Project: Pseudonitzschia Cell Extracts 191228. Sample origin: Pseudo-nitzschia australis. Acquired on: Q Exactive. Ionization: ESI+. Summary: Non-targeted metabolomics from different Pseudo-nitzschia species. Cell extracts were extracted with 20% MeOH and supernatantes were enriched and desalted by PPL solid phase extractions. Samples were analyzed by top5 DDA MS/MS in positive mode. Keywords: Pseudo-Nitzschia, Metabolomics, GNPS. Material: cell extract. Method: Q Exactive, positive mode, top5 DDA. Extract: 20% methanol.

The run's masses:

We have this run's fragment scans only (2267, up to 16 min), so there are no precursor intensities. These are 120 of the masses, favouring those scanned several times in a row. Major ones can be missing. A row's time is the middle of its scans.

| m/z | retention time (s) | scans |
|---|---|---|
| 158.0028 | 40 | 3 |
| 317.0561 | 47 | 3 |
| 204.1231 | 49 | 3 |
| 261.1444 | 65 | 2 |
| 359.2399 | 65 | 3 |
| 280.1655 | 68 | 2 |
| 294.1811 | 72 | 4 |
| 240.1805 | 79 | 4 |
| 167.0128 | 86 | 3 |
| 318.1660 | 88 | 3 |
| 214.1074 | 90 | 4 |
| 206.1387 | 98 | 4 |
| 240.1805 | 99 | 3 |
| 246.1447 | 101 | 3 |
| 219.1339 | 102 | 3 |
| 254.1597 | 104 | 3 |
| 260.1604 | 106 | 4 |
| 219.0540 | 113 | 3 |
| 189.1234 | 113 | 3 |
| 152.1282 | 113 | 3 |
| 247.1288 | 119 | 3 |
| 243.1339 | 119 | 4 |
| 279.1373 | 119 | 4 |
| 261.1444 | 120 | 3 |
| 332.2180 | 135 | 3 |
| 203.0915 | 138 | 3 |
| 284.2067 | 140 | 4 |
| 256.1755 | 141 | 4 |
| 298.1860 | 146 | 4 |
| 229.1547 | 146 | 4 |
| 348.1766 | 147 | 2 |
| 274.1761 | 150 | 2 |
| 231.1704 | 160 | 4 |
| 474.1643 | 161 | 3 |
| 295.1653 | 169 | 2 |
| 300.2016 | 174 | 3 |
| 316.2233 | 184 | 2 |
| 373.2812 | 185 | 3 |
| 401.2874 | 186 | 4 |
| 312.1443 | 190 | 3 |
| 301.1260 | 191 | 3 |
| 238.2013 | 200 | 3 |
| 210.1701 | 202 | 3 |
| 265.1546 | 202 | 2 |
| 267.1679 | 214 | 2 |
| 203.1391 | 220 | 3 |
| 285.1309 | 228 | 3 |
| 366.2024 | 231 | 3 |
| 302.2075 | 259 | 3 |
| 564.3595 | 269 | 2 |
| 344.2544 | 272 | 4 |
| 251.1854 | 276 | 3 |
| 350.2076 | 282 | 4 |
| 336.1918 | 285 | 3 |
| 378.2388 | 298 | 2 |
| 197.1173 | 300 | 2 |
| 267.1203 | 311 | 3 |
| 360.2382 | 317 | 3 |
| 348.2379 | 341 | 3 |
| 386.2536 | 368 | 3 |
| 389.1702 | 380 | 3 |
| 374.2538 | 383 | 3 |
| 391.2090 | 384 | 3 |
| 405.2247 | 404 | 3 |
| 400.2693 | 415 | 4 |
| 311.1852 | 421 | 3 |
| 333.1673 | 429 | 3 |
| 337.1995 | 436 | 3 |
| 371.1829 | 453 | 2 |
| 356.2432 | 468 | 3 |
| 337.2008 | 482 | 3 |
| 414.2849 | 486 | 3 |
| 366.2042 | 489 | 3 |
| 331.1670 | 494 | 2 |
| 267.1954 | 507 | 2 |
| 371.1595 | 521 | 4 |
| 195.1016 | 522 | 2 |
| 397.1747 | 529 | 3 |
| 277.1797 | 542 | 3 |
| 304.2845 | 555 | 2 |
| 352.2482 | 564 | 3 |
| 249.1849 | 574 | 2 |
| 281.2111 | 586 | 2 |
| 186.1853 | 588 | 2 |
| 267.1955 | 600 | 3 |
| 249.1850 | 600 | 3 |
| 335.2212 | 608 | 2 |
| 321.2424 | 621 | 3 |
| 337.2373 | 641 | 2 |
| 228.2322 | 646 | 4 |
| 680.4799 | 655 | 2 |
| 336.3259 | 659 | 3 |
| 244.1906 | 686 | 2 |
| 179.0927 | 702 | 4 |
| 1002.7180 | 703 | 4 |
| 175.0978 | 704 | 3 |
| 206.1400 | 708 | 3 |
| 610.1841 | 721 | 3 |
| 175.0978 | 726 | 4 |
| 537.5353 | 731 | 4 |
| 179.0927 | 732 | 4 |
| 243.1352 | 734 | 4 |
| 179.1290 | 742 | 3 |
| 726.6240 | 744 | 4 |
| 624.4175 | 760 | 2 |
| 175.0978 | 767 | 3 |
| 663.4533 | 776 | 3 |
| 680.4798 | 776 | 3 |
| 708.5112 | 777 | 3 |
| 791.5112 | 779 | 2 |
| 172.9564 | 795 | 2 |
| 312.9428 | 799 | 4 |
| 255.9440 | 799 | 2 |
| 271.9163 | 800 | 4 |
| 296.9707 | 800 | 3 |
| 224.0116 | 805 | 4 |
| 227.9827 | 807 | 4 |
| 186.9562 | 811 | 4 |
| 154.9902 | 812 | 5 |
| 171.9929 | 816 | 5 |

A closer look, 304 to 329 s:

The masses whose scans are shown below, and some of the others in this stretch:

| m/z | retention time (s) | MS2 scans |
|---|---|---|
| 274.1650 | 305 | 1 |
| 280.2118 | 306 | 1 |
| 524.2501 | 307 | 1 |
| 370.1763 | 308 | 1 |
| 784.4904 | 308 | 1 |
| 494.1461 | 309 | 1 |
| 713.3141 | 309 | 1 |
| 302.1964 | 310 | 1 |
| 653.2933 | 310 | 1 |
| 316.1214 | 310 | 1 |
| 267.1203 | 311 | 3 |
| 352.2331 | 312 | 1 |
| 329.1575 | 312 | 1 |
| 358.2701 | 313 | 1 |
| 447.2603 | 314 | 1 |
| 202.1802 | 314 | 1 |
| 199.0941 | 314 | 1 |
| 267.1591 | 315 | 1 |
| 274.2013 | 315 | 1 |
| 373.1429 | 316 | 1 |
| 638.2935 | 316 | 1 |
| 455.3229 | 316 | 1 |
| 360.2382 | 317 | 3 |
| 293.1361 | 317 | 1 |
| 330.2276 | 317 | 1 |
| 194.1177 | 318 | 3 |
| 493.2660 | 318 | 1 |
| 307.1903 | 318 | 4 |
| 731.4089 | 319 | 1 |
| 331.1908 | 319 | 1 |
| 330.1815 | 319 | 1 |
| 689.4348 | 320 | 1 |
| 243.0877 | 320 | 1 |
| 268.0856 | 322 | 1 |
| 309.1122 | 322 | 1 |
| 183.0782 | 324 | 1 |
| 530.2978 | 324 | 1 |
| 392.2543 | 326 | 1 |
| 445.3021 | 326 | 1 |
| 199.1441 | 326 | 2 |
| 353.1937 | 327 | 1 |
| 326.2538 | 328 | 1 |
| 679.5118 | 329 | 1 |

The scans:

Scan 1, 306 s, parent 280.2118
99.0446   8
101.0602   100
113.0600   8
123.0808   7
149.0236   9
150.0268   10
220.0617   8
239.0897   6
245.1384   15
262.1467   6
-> Ion C13H30NO5+, likely [M+NH4]+ of C13H26O5; structure open.
Peaks: 99.0446 C5H7O2+ | 101.0602 C5H9O2+ | 113.0600 C6H9O2+ | 123.0808 C8H11O+

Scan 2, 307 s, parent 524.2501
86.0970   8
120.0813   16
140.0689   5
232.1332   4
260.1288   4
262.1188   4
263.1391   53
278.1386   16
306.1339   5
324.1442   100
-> Ion C27H34N5O6+, likely [M+H]+ of C27H33N5O6; structure open.
Peaks: 86.0970 C5H12N+ | 120.0813 C8H10N+ | 232.1332 C14H18NO2+ | 262.1188 C13H16N3O3+ | 263.1391 C14H19N2O3+ | 278.1386 C15H20NO4+ | 306.1339 C16H20NO5+ | 324.1442 C16H22NO6+

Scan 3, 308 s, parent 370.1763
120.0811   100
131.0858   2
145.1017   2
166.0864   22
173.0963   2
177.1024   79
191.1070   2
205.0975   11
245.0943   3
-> Tentatively Gly-Phe-Phe, NCC(=O)NC(Cc1ccccc1)C(=O)NC(Cc1ccccc1)C(=O)O or a related isomer (C20H23N3O4, [M+H]+). Likely class: Carboxylic acids and derivatives.
Peaks: 120.0811 C8H10N+ | 166.0864 C9H12NO2+ | 177.1024 C10H13N2O+ | 205.0975 C11H13N2O2+

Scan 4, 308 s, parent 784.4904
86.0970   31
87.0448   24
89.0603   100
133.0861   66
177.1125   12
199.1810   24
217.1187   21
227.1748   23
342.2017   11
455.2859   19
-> Ion formula probably C34H74NO18+.
Peaks: 87.0448 C4H7O2+ | 89.0603 C4H9O2+ | 133.0861 C6H13O3+ | 177.1125 C8H17O4+

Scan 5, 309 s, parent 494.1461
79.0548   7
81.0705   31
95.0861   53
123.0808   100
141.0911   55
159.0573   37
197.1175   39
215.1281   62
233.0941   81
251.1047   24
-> Fragments with one fitting formula: 141.0911 C8H13O2+, 123.0808 C8H11O+, 95.0861 C7H11+, 79.0548 C6H7+.

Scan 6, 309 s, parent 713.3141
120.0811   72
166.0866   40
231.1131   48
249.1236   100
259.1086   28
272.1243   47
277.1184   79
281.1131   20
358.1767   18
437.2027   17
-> Fragments with one fitting formula: 166.0866 C9H12NO2+, 120.0811 C8H10N+. Commonly read as 120.0811 (phenylalanine immonium), though other structures fit.

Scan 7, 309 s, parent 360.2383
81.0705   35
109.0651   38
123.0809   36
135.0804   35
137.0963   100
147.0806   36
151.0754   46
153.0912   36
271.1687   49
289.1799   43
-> The ion is C18H34NO6+.
Peaks: 81.0705 C6H9+ | 109.0651 C7H9O+ | 123.0809 C8H11O+ | 135.0804 C9H11O+ | 137.0963 C9H13O+ | 147.0806 C10H11O+ | 151.0754 C9H11O2+ | 153.0912 C9H13O2+ | 289.1799 C18H25O3+

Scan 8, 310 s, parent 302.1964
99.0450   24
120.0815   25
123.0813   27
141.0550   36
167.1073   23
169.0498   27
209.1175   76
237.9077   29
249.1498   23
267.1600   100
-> The ion is C15H28NO5+.
Peaks: 99.0450 C5H7O2+ | 123.0813 C8H11O+ | 141.0550 C7H9O3+ | 167.1073 C10H15O2+ | 209.1175 C12H17O3+ | 249.1498 C15H21O3+ loss of 2 H2O + NH3 | 267.1600 C15H23O4+ loss of H2O + NH3

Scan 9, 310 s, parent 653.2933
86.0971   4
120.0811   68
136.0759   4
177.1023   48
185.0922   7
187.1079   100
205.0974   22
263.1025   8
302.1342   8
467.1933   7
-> Fragments with one fitting formula: 120.0811 C8H10N+. Commonly read as 120.0811 (phenylalanine immonium), though other structures fit.

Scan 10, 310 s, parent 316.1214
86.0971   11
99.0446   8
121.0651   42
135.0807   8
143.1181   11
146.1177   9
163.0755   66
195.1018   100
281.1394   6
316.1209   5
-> Ion C14H22NO5S+, likely [M+H]+ of C14H21NO5S; structure open.
Peaks: 86.0971 C5H12N+ | 99.0446 C5H7O2+ | 121.0651 C8H9O+ | 135.0807 C9H11O+ | 146.1177 C7H16NO2+ | 163.0755 C10H11O2+ | 195.1018 C11H15O3+ | 316.1209 C14H22NO5S+ precursor

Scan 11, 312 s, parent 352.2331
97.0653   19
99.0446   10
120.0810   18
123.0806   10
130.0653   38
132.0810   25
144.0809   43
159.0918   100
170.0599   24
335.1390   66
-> Ion formula probably C16H34NO7+. A better scan would help confirm this.

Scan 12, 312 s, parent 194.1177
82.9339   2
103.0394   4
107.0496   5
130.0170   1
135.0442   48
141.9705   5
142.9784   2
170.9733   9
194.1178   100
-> The ion is C11H16NO2+.
Peaks: 107.0496 C7H7O+ loss of C4H9NO | 135.0442 C8H7O2+ loss of C3H9N | 194.1178 C11H16NO2+ precursor

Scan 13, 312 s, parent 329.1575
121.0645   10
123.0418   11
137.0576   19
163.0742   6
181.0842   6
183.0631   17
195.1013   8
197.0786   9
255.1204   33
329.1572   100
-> Unknown.

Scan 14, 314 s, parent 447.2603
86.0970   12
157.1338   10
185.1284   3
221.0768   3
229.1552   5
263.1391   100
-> Fragments with one fitting formula: 157.1338 C8H17N2O+, 86.0970 C5H12N+. Ranked ion formulas (unconfirmed): C23H35N4O5+, score 0.43.

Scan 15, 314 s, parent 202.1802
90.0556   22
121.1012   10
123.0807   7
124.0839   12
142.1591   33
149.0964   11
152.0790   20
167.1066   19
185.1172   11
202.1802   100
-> Ion C11H24NO2+, likely [M+H]+ of C11H23NO2; structure open.

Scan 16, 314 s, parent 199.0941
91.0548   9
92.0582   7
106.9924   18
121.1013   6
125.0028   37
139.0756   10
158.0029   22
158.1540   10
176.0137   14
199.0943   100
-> Unassigned.

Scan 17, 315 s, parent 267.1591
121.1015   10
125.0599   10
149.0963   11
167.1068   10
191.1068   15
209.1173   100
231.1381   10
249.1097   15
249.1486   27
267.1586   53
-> The ion is C15H23O4+.
Peaks: 121.1015 C9H13+ | 125.0599 C7H9O2+ | 149.0963 C10H13O+ | 167.1068 C10H15O2+ | 191.1068 C12H15O2+ loss of C3H8O2 | 209.1173 C12H17O3+ loss of C3H6O | 231.1381 C15H19O2+ loss of 2 H2O | 249.1486 C15H21O3+ loss of H2O | 267.1586 C15H23O4+ precursor

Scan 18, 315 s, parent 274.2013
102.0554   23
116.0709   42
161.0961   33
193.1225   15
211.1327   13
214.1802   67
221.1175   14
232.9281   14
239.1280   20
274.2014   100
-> Ion C14H28NO4+, likely [M+H]+ of C14H27NO4; structure open.
Ranked candidates for C14H27NO4 [M+H]+: CCCCCC(CC)NC(C(=O)O)C(C)OC(C)=O 20% | 3-[2-carboxyethyl(octyl)amino]propanoic acid, CCCCCCCCN(CCC(=O)O)CCC(=O)O 8% | CCCCCC(CC)NC(CCCC(=O)O)C(=O)O 6% | 3-[2-carboxyethyl(2-ethylhexyl)amino]propanoic acid, CCCCC(CC)CN(CCC(=O)O)CCC(=O)O 4% | other 62%
Peaks: 102.0554 C4H8NO2+ | 116.0709 C5H10NO2+ | 161.0961 C11H13O+ | 193.1225 C12H17O2+ | 211.1327 C12H19O3+ | 214.1802 C12H24NO2+ loss of C2H4O2 | 274.2014 C14H28NO4+ precursor

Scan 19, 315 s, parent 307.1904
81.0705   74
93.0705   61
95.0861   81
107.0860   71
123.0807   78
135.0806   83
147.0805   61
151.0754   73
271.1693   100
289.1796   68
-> The ion is C18H27O4+.
Peaks: 81.0705 C6H9+ | 93.0705 C7H9+ | 95.0861 C7H11+ | 107.0860 C8H11+ | 123.0807 C8H11O+ | 135.0806 C9H11O+ | 147.0805 C10H11O+ | 151.0754 C9H11O2+ | 271.1693 C18H23O2+ loss of 2 H2O | 289.1796 C18H25O3+ loss of H2O

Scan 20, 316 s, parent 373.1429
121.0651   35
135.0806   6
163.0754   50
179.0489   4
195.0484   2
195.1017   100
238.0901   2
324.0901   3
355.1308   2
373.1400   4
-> Ion formula probably C16H25N2O6S+.
Peaks: 121.0651 C8H9O+ | 135.0806 C9H11O+ | 163.0754 C10H11O2+ | 195.1017 C11H15O3+ | 373.1400 C16H25N2O6S+ precursor

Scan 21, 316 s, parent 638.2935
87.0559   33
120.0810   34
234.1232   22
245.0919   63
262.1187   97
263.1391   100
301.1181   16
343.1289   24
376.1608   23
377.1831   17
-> Fragments with one fitting formula: 120.0810 C8H10N+, 87.0559 C3H7N2O+. Commonly read as 120.0810 (phenylalanine immonium), though other structures fit.

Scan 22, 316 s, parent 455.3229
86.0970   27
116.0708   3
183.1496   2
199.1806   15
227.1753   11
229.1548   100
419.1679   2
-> The ion is C23H43N4O5+. Likely class: Polypeptides.
Peaks: 86.0970 C5H12N+ | 199.1806 C11H23N2O+ | 227.1753 C12H23N2O2+ | 229.1548 C11H21N2O3+

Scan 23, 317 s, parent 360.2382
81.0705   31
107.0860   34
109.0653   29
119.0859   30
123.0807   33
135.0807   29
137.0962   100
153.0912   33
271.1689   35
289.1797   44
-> Ion C18H34NO6+, likely [M+NH4]+ of C18H30O6; structure open.
Peaks: 81.0705 C6H9+ | 107.0860 C8H11+ | 109.0653 C7H9O+ | 119.0859 C9H11+ | 123.0807 C8H11O+ | 135.0807 C9H11O+ | 137.0962 C9H13O+ | 153.0912 C9H13O2+ | 271.1689 C18H23O2+ | 289.1797 C18H25O3+

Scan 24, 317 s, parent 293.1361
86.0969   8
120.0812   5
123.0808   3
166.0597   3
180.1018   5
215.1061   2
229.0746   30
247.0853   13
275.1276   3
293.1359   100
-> Fragments with one fitting formula: 123.0808 C8H11O+, 120.0812 C8H10N+, 86.0969 C5H12N+. Commonly read as 120.0812 (phenylalanine immonium), 86.0969 (leucine or isoleucine immonium), though other structures fit.

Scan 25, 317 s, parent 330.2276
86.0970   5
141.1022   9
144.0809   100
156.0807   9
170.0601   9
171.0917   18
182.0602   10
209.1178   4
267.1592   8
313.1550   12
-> Ion formula probably C17H32NO5+.
Peaks: 86.0970 C5H12N+ | 144.0809 C10H10N+ | 156.0807 C11H10N+ | 267.1592 C15H23O4+

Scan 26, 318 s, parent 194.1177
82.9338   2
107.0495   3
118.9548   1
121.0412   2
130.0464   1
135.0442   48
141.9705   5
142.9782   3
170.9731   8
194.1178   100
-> The ion is C11H16NO2+.
Peaks: 107.0495 C7H7O+ loss of C4H9NO | 135.0442 C8H7O2+ loss of C3H9N | 194.1178 C11H16NO2+ precursor

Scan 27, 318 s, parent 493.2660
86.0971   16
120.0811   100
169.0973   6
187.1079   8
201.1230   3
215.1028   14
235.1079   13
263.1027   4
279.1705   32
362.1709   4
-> Ion C24H37N4O7+, likely [M+H]+ of C24H36N4O7; structure open. Likely class: Polypeptides.
Peaks: 86.0971 C5H12N+ | 120.0811 C8H10N+ | 169.0973 C8H13N2O2+ | 187.1079 C8H15N2O3+ | 215.1028 C9H15N2O4+ | 235.1079 C12H15N2O3+ | 263.1027 C13H15N2O4+ | 279.1705 C15H23N2O3+ | 362.1709 C18H24N3O5+

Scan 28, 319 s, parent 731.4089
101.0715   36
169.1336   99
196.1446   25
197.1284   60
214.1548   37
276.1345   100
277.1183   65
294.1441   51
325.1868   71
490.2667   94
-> Ion formula probably C35H55N8O9+.
Peaks: 101.0715 C4H9N2O+ | 169.1336 C9H17N2O+ | 196.1446 C10H18N3O+ | 197.1284 C10H17N2O2+ | 214.1548 C10H20N3O2+ | 276.1345 C14H18N3O3+ | 277.1183 C14H17N2O4+ | 294.1441 C12H18N6O3+• | 490.2667 C24H36N5O6+

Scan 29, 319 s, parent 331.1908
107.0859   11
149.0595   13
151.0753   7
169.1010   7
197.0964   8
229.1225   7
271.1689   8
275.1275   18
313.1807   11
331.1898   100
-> The ion is C20H27O4+.
Peaks: 107.0859 C8H11+ | 149.0595 C9H9O2+ | 151.0753 C9H11O2+ | 169.1010 C13H13+ | 197.0964 C14H13O+ | 229.1225 C15H17O2+ | 271.1689 C18H23O2+ loss of C2H4O2 | 275.1275 C16H19O4+ loss of C4H8 | 313.1807 C20H25O3+ loss of H2O | 331.1898 C20H27O4+ precursor

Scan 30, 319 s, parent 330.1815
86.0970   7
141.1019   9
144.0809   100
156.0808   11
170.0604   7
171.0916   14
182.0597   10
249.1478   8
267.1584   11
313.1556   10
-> Ion C18H24N3O3+, likely [M+H]+ of C18H23N3O3; structure open. Likely class: Carboxylic acids and derivatives.
Ranked candidates for C18H23N3O3 [M+H]+: CC(C)CC(NC(=O)C1Cc2c([nH]c3ccccc23)CN1)C(=O)O (in silico) 10% | CCC(C)C(NC(=O)C1Cc2c([nH]c3ccccc23)CN1)C(=O)O (in silico) 3% | other 87%
Peaks: 86.0970 C5H12N+ | 141.1019 C7H13N2O+ | 144.0809 C10H10N+ | 156.0808 C11H10N+ | 170.0604 C11H8NO+ | 171.0916 C11H11N2+ | 182.0597 C12H8NO+ | 267.1584 C13H21N3O3+• | 313.1556 C18H21N2O3+ loss of NH3

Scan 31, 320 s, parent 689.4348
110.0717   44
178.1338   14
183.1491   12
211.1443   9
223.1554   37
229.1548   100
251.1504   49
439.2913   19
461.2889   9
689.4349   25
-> Tentatively CC(C)CC(N)C(=O)NC(Cc1cnc[nH]1)C(=O)NC(CC(C)C)C(=O)N1CCCC1C(=O)NC(CC(C)C)C(=O)N1CCCC1C(=O)O or a related isomer (C34H56N8O7, [M+H]+). Likely class: Polypeptides.
Ranked candidates for C34H56N8O7 [M+H]+: CC(C)CC(N)C(=O)NC(Cc1cnc[nH]1)C(=O)NC(CC(C)C)C(=O)N1CCCC1C(=O)NC(CC(C)C)C(=O)N1CCCC1C(=O)O 37% | other 63%
Peaks: 110.0717 C5H8N3+ | 178.1338 C10H16N3+ | 183.1491 C10H19N2O+ | 211.1443 C11H19N2O2+ | 229.1548 C11H21N2O3+ | 461.2889 C23H37N6O4+ | 689.4349 C34H57N8O7+ precursor

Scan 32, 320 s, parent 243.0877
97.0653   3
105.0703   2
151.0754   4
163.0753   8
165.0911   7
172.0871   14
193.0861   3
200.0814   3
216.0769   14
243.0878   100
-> [M+H]+ of C12H10N4O2; probably lumichrome, Cc1cc2nc3[nH]c(=O)[nH]c(=O)c3nc2cc1C or a near isomer.
Peaks: 105.0703 C8H9+ | 172.0871 C10H10N3+ loss of C2HNO2 | 200.0814 C11H10N3O+ loss of HNCO | 216.0769 C11H10N3O2+ loss of HCN | 243.0878 C12H11N4O2+ precursor

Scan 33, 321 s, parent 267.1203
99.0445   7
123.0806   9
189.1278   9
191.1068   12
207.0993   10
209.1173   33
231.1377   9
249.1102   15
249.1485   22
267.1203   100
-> Ion C12H20NaO5+, likely [M+Na]+ of C12H20O5; structure open.
Peaks: 99.0445 C5H7O2+ | 123.0806 C8H11O+ | 191.1068 C12H15O2+ | 207.0993 C10H16NaO3+ loss of C2H4O2 | 209.1173 C12H17O3+ | 249.1102 C12H18NaO4+ loss of H2O | 267.1203 C12H20NaO5+ precursor

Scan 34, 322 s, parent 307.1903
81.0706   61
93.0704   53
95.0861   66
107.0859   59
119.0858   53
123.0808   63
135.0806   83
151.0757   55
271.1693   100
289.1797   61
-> The ion is C18H27O4+.
Ranked candidates for C18H26O4 [M+H]+: CCC1C(=O)C=CC1C=CC(O)CC=CCCCCC(=O)O 19% | CCC1C=CC(=O)C1C=CC(O)CC=CCCCCC(=O)O 17% | 8-[2-oxo-5-(3-oxopent-1-enyl)cyclopentyl]oct-6-enoic acid, CCC(=O)C=CC1CCC(=O)C1CC=CCCCCC(=O)O 5% | other 59%
Peaks: 81.0706 C6H9+ | 93.0704 C7H9+ | 95.0861 C7H11+ | 107.0859 C8H11+ | 119.0858 C9H11+ | 123.0808 C8H11O+ | 135.0806 C9H11O+ | 151.0757 C9H11O2+ | 271.1693 C18H23O2+ loss of 2 H2O | 289.1797 C18H25O3+ loss of H2O

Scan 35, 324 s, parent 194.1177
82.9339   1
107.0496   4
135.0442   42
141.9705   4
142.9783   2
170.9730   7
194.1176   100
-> The ion is C11H16NO2+.
Peaks: 107.0496 C7H7O+ loss of C4H9NO | 135.0442 C8H7O2+ loss of C3H9N | 194.1176 C11H16NO2+ precursor

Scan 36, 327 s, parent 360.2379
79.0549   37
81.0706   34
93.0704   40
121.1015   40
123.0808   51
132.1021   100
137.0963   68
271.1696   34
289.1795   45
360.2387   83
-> The ion is C18H34NO6+.
Peaks: 79.0549 C6H7+ | 81.0706 C6H9+ | 93.0704 C7H9+ | 121.1015 C9H13+ | 123.0808 C8H11O+ | 137.0963 C9H13O+ | 271.1696 C18H23O2+ | 289.1795 C18H25O3+ | 360.2387 C18H34NO6+ precursor

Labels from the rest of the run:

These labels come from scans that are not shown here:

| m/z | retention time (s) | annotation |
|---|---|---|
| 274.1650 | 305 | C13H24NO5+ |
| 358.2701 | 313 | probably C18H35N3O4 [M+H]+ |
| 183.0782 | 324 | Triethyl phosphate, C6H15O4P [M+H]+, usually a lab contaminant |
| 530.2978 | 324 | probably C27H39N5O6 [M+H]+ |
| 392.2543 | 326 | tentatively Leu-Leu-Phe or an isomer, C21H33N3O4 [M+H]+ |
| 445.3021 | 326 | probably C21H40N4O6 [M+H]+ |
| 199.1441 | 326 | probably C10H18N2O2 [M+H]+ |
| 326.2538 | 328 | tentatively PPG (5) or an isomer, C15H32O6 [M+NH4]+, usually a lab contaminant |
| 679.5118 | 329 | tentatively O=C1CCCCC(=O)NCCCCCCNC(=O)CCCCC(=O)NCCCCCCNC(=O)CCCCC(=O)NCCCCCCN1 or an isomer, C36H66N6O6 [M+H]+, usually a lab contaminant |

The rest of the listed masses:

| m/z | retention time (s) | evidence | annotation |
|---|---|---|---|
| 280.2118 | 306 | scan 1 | probably C13H26O5 [M+NH4]+ |
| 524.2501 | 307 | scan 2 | probably C27H33N5O6 [M+H]+ |
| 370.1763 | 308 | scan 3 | tentatively Gly-Phe-Phe or an isomer, C20H23N3O4 [M+H]+ |
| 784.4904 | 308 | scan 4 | tentatively C34H74NO18+, in a PEG-type series, so probably a contaminant |
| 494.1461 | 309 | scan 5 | unassigned |
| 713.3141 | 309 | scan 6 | unassigned |
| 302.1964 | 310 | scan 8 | C15H28NO5+ |
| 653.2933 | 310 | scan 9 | unassigned |
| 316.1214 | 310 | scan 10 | probably C14H21NO5S [M+H]+ |
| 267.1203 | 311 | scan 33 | probably C12H20O5 [M+Na]+ |
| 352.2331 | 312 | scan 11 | tentatively C16H34NO7+ |
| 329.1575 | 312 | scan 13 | unassigned |
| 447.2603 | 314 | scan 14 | unassigned |
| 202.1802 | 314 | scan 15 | probably C11H23NO2 [M+H]+ |
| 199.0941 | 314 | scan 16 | unassigned |
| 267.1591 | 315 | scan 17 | C15H23O4+ |
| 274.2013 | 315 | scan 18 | probably C14H27NO4 [M+H]+ |
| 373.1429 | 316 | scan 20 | tentatively C16H25N2O6S+ |
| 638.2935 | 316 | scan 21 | unassigned |
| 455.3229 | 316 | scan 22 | C23H43N4O5+ |
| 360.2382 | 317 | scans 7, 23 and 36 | probably C18H30O6 [M+NH4]+ |
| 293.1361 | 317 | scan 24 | unassigned |
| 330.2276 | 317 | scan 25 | tentatively C17H32NO5+ |
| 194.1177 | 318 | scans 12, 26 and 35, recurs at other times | C11H16NO2+ (perhaps background, or a peak's tail) |
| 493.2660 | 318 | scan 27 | probably C24H36N4O7 [M+H]+ |
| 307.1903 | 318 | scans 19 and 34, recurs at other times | C18H27O4+ (perhaps background, or a peak's tail) |
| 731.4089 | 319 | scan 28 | tentatively C35H55N8O9+ |
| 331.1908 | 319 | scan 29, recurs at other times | C20H27O4+ (perhaps background, or a peak's tail) |
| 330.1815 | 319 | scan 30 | probably C18H23N3O3 [M+H]+ |
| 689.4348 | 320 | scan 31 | tentatively CC(C)CC(N)C(=O)NC(Cc1cnc[nH]1)C(=O)NC(CC(C)C)C(=O)N1CCCC1C(=O)NC(CC(C)C)C(=O)N1CCCC1C(=O)O or an isomer, C34H56N8O7 [M+H]+ |
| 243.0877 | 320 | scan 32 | likely lumichrome or an isomer, C12H10N4O2 [M+H]+ |
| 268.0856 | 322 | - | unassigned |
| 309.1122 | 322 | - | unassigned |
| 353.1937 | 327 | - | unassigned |